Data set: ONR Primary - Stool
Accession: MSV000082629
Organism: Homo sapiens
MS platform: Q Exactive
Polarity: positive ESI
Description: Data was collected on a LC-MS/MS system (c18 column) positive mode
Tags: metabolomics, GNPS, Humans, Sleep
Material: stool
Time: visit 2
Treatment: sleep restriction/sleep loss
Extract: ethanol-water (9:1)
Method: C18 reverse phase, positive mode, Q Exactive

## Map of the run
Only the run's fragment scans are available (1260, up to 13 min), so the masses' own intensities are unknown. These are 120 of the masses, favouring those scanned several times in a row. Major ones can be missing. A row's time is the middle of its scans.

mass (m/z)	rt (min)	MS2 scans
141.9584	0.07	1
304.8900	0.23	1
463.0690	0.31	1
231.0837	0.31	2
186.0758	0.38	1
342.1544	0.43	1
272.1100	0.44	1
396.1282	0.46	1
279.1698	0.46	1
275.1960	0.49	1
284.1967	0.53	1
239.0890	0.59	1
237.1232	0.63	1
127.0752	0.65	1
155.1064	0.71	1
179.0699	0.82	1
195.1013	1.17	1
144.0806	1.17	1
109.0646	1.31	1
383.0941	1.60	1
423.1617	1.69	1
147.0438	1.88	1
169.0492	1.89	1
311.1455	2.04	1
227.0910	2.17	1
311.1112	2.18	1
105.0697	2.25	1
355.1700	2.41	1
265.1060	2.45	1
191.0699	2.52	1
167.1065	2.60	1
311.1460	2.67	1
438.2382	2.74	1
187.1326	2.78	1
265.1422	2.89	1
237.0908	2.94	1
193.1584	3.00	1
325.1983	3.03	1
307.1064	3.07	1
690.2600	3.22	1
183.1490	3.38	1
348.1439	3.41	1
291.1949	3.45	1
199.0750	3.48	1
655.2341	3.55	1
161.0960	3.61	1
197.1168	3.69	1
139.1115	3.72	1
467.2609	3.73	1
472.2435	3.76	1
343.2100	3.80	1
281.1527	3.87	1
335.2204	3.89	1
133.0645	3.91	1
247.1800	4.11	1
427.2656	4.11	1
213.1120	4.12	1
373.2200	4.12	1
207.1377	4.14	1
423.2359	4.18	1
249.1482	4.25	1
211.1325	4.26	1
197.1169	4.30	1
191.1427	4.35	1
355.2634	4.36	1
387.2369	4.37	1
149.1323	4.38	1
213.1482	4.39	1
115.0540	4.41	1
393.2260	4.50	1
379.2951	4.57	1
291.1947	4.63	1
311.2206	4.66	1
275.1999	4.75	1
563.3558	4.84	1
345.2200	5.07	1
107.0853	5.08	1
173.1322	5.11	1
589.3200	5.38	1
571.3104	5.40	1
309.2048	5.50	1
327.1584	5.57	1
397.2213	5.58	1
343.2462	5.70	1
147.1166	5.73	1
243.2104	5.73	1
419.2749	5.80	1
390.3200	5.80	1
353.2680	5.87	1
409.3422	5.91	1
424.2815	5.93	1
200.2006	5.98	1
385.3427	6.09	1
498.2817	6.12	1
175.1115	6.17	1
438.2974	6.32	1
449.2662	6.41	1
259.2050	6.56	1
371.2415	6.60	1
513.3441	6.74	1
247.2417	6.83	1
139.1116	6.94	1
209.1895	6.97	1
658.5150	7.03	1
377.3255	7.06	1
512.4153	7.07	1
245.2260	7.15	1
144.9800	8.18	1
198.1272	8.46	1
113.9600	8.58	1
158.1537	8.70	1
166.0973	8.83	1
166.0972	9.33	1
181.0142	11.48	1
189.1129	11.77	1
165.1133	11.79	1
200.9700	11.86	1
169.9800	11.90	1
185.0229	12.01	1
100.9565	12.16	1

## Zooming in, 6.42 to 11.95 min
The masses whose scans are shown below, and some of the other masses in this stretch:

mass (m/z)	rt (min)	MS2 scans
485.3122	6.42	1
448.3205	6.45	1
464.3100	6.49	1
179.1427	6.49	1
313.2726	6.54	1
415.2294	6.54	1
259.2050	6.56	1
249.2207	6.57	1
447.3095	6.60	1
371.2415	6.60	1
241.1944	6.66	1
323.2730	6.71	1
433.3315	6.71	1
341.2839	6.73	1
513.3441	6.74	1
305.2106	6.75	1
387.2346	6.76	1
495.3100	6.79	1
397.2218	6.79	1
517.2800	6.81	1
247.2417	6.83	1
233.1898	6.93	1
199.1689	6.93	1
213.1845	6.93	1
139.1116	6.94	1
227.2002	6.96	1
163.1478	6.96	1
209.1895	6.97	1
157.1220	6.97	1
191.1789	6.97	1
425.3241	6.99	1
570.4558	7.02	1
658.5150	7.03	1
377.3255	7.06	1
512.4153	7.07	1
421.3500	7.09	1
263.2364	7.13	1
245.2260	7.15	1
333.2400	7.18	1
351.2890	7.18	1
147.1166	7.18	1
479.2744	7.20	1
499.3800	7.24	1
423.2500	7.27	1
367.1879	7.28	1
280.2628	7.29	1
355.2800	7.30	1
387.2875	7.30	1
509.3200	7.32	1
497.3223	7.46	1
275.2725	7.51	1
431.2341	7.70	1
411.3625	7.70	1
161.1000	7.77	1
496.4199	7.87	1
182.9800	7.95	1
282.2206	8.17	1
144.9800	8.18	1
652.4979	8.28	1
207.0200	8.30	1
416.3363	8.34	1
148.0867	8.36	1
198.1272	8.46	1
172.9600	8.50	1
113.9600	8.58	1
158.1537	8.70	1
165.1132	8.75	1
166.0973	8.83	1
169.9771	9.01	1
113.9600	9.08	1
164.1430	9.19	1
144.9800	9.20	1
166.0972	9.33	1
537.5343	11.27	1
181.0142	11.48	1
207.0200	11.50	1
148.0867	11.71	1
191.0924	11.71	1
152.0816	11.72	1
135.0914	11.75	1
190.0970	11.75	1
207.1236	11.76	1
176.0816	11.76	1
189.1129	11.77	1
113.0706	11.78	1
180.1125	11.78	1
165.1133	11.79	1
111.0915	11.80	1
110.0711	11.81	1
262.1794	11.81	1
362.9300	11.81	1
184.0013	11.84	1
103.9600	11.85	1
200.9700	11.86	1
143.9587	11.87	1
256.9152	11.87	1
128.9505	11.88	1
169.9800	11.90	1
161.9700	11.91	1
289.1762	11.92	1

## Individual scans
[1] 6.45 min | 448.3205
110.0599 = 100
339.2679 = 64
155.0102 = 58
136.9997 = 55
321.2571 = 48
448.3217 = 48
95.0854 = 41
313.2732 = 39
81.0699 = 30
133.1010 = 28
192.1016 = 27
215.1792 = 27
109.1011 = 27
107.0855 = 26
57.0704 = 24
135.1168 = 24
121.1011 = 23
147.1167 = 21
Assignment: Likely formula C30H45NO4 ([M+H-2H2O]+, ion C30H42NO2+). Estimated probability 0.89. Likely class: Steroids and steroid derivatives.

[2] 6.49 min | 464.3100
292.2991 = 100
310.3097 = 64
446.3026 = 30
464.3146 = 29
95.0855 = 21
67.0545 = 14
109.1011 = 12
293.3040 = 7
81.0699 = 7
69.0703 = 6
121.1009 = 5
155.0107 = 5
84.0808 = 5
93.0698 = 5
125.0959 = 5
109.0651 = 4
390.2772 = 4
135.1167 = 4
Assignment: Fragments with one fitting formula: 109.1011 C8H13+, 95.0855 C7H11+, 81.0699 C6H9+, 69.0703 C5H9+, 67.0545 C5H7+. Formula candidates: C25H42N3O5+ 0.78. The first would be C25H41N3O5 as [M+H]+.

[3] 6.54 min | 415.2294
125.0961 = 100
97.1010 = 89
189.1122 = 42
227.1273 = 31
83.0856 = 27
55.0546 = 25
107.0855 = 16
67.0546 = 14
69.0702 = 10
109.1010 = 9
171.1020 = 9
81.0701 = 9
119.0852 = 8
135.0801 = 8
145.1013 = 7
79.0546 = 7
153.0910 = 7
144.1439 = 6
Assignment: Formula candidates: C19H36NaO8+ 0.52. The first would be C19H36O8 as [M+Na]+. Assuming C19H36NaO8+: peaks explained: 227.1273 C12H19O4+, 189.1122 C9H17O4+, 125.0961 C8H13O+, 97.1010 C7H13+.

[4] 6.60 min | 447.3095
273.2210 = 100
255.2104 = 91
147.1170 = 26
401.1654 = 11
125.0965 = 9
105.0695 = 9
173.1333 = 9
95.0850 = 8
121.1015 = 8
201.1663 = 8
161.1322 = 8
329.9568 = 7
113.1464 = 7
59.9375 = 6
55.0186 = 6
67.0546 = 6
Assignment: Fragment formulas: 273.2210 C19H29O+, 255.2104 C19H27+, 147.1170 C11H15+. Likely formula C27H42O5 ([M+H]+, ion C27H43O5+). Estimated probability 0.88.
Ranked candidates for C27H42O5 [M+H]+:
  CC1COC2(OC3CC4C5CCC6CC(O)CCC6(C)C5CCC4(C)C3C2C)C(O)C1=O (0.23)
  CC1C2C(CC3C4CCC5CC(O)CCC5(C)C4CCC32C)OC12CCC(C(=O)O)CO2 (in silico) (0.04)
  not listed (0.73)

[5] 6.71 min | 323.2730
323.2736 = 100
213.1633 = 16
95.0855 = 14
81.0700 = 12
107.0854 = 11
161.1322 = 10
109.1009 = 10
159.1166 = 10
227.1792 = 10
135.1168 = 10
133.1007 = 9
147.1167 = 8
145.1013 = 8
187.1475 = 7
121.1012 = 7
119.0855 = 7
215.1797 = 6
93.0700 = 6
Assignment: Ion formula C24H35+; adduct and structure open. Estimated probability 0.94.

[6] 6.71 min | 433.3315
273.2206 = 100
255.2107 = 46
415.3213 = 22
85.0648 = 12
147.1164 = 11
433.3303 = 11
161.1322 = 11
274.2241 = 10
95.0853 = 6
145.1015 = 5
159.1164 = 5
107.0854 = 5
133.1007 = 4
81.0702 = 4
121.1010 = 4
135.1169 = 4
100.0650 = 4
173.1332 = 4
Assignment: Precursor loses H2O to 415.3213. Tentatively Barbourgenin, CC1C2C(CC3C4CCC5CC(O)CCC5(C)C4CCC32C)OC12CCC(CO)CO2 or a related isomer (C27H44O4, [M+H]+). Estimated probability 0.51.
Ranked candidates for C27H44O4 [M+H]+:
  Barbourgenin, CC1C2C(CC3C4CCC5CC(O)CCC5(C)C4CCC32C)OC12CCC(CO)CO2 (0.05)
  CC1C2C(CC3C4CCC5CC(O)CCC5(C)C4CCC32C)OC12CCC(C)(O)CO2 (0.05)
  CC1COC2(OC3CC4C5CCC6CC(O)CCC6(C)C5CCC4(C)C3C2C)C(O)C1 (0.04)
  CC1COC(C2(O)OC3CC4C5CCC6CC(O)CCC6(C)C5CCC4(C)C3C2C)C1 (0.03)
  not listed (0.83)

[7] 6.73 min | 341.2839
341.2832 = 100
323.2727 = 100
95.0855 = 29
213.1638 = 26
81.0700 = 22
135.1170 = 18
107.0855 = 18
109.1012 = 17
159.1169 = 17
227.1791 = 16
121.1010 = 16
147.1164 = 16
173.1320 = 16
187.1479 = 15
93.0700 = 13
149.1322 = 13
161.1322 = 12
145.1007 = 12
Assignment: Peaks explained: 323.2727 C24H35+, 213.1638 C16H21+, 135.1170 C10H15+, 107.0855 C8H11+, 95.0855 C7H11+, 81.0700 C6H9+. Ion formula C24H37O+; adduct and structure open. Estimated probability 1.00. Likely class: Steroids and steroid derivatives.
Ranked candidates:
  CC(CCC=O)C1CCC2C3CCC4CC(O)CCC4(C)C3=CCC12C as [M+H-H2O]+ (0.04)
  CC(=O)CCCC1CCC2C3CC=C4CC(O)CCC4(C)C3CCC12C as [M+H-H2O]+ (0.03)
  Lithocholic acid, CC(CCC(=O)O)C1CCC2C3CCC4CC(O)CCC4(C)C3CCC12C as [M+H-2H2O]+ (0.03)
  not listed (0.90)

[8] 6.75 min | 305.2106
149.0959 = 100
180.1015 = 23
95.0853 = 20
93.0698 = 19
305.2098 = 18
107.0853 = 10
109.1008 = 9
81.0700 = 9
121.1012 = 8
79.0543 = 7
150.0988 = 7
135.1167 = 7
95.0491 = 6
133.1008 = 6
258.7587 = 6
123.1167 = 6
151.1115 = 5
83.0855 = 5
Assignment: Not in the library, but it fragments like 5'-Carboxy-alpha-chromanol (Cc1c(C)c2c(c(C)c1O)CCC(C)(CCCC(C)C(=O)O)O2) offset by -15.9949 = -O. Formula C19H28O3, [M+H]+. Most simply one oxygen fewer (a deoxy form), position undetermined. The scaffold is a hypothesis.

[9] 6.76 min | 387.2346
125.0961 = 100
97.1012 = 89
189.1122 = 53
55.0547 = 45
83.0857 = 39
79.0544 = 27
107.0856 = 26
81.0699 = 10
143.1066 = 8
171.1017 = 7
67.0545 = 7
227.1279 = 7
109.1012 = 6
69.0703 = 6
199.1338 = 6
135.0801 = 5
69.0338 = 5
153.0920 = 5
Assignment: Fragments with one fitting formula: 125.0961 C8H13O+, 97.1012 C7H13+, 83.0857 C6H11+, 79.0544 C6H7+, 55.0547 C4H7+. Formula candidates: C18H36NaO7+ 0.65. The first would be C18H36O7 as [M+Na]+.

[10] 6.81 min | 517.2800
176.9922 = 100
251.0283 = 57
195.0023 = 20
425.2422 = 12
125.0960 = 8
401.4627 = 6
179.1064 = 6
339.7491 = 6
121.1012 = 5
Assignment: Fragments with one fitting formula: 125.0960 C8H13O+, 121.1012 C9H13+.

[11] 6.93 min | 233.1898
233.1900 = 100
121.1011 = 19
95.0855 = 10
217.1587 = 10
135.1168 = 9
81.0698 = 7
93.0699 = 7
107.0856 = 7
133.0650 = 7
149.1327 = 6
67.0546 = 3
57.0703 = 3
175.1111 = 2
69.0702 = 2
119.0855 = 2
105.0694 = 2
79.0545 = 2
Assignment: Ion formula C16H25O+; adduct and structure open. Estimated probability 1.00.

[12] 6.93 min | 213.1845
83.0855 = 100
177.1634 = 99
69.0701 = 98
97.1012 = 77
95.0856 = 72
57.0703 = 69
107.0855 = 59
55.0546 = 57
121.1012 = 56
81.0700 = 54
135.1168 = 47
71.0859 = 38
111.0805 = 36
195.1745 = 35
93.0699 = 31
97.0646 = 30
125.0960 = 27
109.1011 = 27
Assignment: Assigned product ions: 177.1634 C13H21+, 83.0855 C6H11+. Ion formula C13H25O2+; adduct and structure open. Estimated probability 1.00.
Ranked candidates:
  13-Hydroxytridecanoic acid, O=C(O)CCCCCCCCCCCCO as [M+H-H2O]+ (0.04)
  delta-Tridecalactone, CCCCCCCCC1CCCC(=O)O1 as [M+H]+ (0.04)
  8-hydroxytridecanoic acid, CCCCCC(O)CCCCCCC(=O)O as [M+H-H2O]+ (0.03)
  not listed (0.89)

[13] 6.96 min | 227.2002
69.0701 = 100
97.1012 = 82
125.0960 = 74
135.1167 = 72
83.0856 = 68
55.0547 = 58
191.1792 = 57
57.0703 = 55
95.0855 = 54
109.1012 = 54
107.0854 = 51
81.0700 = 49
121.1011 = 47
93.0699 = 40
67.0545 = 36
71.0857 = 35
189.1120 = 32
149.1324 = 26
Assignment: Ion formula C14H27O2+; adduct and structure open. Estimated probability 1.00.

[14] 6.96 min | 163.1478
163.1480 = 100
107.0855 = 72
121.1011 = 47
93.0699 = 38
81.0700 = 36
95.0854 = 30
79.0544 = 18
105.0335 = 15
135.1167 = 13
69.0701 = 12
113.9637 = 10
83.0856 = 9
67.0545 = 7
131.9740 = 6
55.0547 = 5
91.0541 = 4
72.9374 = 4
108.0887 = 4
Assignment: Fragments: 121.1011 C9H13+, 107.0855 C8H11+. Ion formula C12H19+; adduct and structure open. Possibly formed in the source. Estimated probability 0.99.

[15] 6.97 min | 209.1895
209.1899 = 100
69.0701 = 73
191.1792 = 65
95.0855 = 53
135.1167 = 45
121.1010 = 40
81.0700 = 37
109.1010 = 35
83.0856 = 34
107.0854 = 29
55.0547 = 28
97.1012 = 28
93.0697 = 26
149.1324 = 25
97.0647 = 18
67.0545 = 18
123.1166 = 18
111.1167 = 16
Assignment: Ion formula C14H25O+; adduct and structure open. Estimated probability 1.00. Likely class: Fatty Acyls.

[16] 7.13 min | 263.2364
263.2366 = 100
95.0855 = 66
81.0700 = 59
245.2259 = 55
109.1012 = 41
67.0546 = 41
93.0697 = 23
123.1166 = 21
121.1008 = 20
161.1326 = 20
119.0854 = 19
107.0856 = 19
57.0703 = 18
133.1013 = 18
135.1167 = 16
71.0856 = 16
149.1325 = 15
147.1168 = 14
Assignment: Fragments: 245.2259 C18H29+, 109.1012 C8H13+, 95.0855 C7H11+, 81.0700 C6H9+. Ion formula C18H31O+; adduct and structure open. Estimated probability 1.00. Likely class: Fatty Acyls.

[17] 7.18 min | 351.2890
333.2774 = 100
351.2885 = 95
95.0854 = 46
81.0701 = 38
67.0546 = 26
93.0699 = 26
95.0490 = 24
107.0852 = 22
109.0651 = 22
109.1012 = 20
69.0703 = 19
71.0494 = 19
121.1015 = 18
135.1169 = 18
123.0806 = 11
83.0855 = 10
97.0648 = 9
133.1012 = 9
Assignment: Ion formula C22H39O3+; adduct and structure open. Estimated probability 1.00.

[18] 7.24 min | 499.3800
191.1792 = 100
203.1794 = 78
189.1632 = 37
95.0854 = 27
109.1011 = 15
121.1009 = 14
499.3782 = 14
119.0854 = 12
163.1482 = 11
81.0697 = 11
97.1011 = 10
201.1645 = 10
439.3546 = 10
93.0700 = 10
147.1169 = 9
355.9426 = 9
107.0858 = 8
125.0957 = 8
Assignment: Fragments with one fitting formula: 163.1482 C12H19+, 121.1009 C9H13+, 119.0854 C9H11+, 109.1011 C8H13+, 95.0854 C7H11+. Formula candidates: C29H55O4S+ 0.18.

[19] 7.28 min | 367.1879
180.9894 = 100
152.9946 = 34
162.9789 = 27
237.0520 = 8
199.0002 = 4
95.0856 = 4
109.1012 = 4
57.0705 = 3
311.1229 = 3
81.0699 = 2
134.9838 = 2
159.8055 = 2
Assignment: Fragments: 180.9894 C4H6O6P+, 162.9789 C4H4O5P+, 152.9946 C3H6O5P+. Likely formula C16H31O7P ([M+H]+, ion C16H32O7P+). Estimated probability 0.93. Likely class: Organic phosphonic acids and derivatives.
Ranked candidates for C16H31O7P [M+H]+:
  CCCCOC(=O)CC(C(=O)O)P(=O)(OCCCC)OCCCC (in silico) (0.07)
  CCCCOC(=O)CC(C(=O)OCCCC)P(=O)(OCC)OCC (in silico) (0.05)
  not listed (0.88)

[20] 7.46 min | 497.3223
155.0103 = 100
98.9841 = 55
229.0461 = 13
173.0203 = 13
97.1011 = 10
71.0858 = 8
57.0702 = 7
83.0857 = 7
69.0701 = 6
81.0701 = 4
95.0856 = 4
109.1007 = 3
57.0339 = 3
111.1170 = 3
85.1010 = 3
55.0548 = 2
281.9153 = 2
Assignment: Fragment formulas: 229.0461 C6H14O7P+, 173.0203 C3H10O6P+, 155.0103 C3H8O5P+, 98.9841 H4O4P+. Lipid LPG O-18:1 (C24H49O8P, [M+H]+); chains and positions are not fixed. Estimated probability 0.95.

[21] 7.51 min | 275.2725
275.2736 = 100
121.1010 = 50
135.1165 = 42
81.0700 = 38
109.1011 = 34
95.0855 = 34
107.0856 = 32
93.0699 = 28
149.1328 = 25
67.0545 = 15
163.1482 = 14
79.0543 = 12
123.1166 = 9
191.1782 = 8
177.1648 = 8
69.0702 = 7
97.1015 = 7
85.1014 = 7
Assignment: Ion formula C20H35+; adduct and structure open. Estimated probability 1.00.

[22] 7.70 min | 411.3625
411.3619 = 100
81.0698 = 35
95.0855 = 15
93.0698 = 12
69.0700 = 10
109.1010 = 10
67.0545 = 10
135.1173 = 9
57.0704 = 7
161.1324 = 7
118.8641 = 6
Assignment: Ion formula C29H47O+; adduct and structure open. Estimated probability 0.99. Likely class: Steroids and steroid derivatives.

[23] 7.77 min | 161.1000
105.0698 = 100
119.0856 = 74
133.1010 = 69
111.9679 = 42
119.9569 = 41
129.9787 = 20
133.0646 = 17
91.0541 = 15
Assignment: Unknown.

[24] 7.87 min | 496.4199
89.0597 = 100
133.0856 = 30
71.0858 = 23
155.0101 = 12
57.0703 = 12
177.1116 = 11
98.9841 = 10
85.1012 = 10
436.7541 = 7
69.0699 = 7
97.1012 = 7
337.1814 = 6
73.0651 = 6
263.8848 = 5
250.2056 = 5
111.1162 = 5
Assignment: Fragment formulas: 97.1012 C7H13+, 85.1012 C6H13+, 73.0651 C4H9O+, 71.0858 C5H11+, 69.0699 C5H9+, 57.0703 C4H9+. Likely formula C26H54O7 ([M+NH4]+, ion C26H58NO7+). Estimated probability 0.95. Likely class: Organooxygen compounds.
Ranked candidates for C26H54O7 [M+NH4]+:
  3,6,9,12,15,18-Hexaoxadotriacontan-1-ol, CCCCCCCCCCCCCCOCCOCCOCCOCCOCCOCCO (0.51)
  not listed (0.49)

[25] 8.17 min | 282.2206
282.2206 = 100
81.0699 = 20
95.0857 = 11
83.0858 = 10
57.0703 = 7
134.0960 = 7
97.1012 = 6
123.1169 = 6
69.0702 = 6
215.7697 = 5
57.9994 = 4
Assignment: Ion formula C20H28N+; adduct and structure open. Estimated probability 0.99.

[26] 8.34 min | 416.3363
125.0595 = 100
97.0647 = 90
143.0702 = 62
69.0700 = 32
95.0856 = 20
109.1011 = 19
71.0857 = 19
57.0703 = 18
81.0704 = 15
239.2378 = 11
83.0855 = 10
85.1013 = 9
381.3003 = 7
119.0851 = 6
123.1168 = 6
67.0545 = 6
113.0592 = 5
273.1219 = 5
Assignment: Likely formula C23H42O5 ([M+NH4]+, ion C23H46NO5+). Estimated probability 0.97.

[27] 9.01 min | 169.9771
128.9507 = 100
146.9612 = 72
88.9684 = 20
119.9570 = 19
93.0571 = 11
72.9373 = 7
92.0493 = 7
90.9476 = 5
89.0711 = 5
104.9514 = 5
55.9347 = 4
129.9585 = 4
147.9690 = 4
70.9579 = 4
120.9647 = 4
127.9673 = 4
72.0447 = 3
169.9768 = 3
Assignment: Reads as inorganic or metal-containing ion. Estimated probability 0.80.

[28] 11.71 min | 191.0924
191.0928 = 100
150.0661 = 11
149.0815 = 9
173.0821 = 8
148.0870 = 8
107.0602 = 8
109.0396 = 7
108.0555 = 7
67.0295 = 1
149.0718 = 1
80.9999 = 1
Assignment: Ion formula C9H11N4O+; adduct and structure open. Estimated probability 1.00.

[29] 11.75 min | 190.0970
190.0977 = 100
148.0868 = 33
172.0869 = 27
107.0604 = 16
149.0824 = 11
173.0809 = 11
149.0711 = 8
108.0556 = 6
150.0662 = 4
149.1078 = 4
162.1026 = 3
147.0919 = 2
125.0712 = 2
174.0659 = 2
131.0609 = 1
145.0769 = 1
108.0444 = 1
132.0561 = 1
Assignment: Assigned ions: 172.0869 C10H10N3+, 150.0662 C7H8N3O+, 149.0711 C8H9N2O+, 148.0868 C8H10N3+, 108.0556 C5H6N3+, 107.0604 C6H7N2+. Ion formula C10H12N3O+; adduct and structure open. Estimated probability 1.00.

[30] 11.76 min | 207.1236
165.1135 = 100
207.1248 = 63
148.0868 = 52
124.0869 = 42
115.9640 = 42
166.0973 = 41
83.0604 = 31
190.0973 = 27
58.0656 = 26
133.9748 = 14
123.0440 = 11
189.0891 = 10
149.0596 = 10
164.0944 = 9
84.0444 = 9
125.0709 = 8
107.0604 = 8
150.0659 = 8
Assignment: Ion formula C10H15N4O+; adduct and structure open. Estimated probability 0.95.

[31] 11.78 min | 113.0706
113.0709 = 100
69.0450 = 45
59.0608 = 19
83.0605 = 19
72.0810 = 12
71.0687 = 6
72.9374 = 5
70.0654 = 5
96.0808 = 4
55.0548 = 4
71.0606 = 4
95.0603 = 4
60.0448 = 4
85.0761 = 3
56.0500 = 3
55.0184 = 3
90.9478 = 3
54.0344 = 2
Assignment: Likely formula C5H8N2O ([M+H]+, ion C5H9N2O+). Estimated probability 0.90.
Ranked candidates for C5H8N2O [M+H]+:
  OCCn1ccnc1 (0.18)
  not listed (0.82)

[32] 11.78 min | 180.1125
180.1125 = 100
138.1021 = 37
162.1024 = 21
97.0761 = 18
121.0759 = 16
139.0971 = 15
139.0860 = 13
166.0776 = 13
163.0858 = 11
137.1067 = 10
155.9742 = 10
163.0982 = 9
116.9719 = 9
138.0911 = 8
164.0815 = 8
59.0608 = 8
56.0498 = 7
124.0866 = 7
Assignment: Ion formula C9H14N3O+; adduct and structure open. Estimated probability 0.99.

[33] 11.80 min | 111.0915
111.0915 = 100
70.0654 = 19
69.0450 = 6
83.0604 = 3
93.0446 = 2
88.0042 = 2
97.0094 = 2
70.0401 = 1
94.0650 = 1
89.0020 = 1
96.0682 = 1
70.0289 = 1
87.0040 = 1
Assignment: Assigned ions: 94.0650 C6H8N+, 83.0604 C4H7N2+, 70.0654 C4H8N+, 69.0450 C3H5N2+. Ion formula C6H11N2+; adduct and structure open. Estimated probability 1.00.

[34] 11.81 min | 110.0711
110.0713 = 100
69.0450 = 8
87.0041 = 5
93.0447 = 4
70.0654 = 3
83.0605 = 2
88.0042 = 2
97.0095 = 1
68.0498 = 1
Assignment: Ion formula C5H8N3+; adduct and structure open. Estimated probability 1.00.

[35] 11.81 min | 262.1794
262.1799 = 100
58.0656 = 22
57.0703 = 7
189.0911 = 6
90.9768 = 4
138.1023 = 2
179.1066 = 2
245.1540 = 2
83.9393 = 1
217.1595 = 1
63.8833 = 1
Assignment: Fragment formulas: 245.1540 C16H21O2+, 217.1595 C15H21O+, 189.0911 C12H13O2+, 179.1066 C11H15O2+, 58.0656 C3H8N+, 57.0703 C4H9+. Ion formula C16H24NO2+; adduct and structure open. Estimated probability 1.00.

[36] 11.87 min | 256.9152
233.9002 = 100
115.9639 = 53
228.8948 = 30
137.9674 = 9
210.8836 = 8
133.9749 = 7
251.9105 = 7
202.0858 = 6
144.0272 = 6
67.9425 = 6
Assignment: Reads as inorganic or metal-containing ion. Estimated probability 0.80.

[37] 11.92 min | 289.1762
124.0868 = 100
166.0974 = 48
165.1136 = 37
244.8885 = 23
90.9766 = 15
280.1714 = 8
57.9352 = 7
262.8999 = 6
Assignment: Likely formula C14H20N6O ([M+H]+, ion C14H21N6O+). Estimated probability 0.92.

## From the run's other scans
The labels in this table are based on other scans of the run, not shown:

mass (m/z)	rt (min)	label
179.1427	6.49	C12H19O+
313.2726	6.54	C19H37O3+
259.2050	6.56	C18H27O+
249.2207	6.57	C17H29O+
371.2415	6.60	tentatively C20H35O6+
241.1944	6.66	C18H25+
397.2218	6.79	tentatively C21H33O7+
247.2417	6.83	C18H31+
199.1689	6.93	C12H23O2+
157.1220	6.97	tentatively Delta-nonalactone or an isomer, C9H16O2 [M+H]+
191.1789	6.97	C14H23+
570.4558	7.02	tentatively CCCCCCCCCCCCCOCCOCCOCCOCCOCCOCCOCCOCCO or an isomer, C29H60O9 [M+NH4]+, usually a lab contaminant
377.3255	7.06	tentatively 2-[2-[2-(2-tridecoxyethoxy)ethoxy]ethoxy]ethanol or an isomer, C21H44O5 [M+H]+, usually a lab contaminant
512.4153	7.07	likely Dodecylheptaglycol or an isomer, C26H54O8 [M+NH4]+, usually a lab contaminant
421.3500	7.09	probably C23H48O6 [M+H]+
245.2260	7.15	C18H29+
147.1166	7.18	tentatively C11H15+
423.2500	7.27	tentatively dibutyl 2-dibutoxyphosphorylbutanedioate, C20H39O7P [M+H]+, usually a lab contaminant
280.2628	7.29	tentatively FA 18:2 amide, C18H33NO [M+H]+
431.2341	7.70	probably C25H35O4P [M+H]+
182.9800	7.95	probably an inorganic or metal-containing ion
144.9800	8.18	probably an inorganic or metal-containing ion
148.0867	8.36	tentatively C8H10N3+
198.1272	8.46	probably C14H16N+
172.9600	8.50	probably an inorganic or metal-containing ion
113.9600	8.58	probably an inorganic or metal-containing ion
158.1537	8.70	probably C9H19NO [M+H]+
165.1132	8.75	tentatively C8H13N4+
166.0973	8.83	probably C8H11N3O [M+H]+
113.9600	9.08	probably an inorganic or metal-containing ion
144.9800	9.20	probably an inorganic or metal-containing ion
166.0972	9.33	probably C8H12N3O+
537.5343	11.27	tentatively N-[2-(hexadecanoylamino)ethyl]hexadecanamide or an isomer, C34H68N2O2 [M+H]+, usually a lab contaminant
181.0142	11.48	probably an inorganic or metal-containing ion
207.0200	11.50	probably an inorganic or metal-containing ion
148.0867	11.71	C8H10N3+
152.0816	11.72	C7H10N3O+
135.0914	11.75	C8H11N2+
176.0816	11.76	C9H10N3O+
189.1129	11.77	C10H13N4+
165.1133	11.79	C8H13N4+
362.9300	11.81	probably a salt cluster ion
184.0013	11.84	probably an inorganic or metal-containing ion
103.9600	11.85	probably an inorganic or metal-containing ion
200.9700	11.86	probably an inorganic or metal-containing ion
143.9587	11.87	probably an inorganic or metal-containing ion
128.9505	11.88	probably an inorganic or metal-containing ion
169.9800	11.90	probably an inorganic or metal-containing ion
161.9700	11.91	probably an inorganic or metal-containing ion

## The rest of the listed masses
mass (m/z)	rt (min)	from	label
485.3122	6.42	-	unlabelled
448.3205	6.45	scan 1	probably C30H45NO4 [M+H-2H2O]+
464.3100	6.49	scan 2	unlabelled
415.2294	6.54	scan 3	unlabelled
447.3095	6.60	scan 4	probably C27H42O5 [M+H]+
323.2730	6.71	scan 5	C24H35+
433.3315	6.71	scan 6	tentatively Barbourgenin or an isomer, C27H44O4 [M+H]+
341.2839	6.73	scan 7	C24H37O+
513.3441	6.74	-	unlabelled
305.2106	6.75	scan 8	probably C19H28O3 [M+H]+
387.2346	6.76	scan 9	unlabelled
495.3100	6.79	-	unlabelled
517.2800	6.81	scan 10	unlabelled
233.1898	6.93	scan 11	C16H25O+
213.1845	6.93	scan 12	C13H25O2+
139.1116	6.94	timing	probably [M+H-H2O]+ of the molecule that gives 157.1220 (tentatively Delta-nonalactone or an isomer)
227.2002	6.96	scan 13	C14H27O2+
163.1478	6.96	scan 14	C12H19+
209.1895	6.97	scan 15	C14H25O+
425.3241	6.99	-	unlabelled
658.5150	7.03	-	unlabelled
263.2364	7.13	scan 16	C18H31O+
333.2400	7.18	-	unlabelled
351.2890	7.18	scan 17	C22H39O3+
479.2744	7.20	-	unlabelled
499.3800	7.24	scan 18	unlabelled
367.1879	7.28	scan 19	probably C16H31O7P [M+H]+
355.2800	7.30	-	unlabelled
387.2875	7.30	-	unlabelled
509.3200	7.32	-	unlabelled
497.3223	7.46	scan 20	LPG O-18:1, C24H49O8P [M+H]+
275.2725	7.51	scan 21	C20H35+
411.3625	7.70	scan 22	C29H47O+
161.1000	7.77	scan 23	unlabelled
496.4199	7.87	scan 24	probably C26H54O7 [M+NH4]+
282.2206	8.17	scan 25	C20H28N+
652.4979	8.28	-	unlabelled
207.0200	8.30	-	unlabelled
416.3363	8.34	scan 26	probably C23H42O5 [M+NH4]+
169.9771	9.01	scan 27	probably an inorganic or metal-containing ion
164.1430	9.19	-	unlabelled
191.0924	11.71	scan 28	C9H11N4O+
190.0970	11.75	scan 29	C10H12N3O+
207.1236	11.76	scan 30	C10H15N4O+
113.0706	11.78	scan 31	probably C5H8N2O [M+H]+
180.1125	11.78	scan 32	C9H14N3O+
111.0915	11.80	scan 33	C6H11N2+
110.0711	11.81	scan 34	C5H8N3+
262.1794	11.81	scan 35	C16H24NO2+
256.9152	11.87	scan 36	probably an inorganic or metal-containing ion
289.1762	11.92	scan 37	probably C14H20N6O [M+H]+

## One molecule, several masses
- At 6.97 min, 2 masses probably come from one molecule, tentatively Delta-nonalactone or an isomer (C9H16O2): 157.1220 [M+H]+ and 139.1116 [M+H-H2O]+.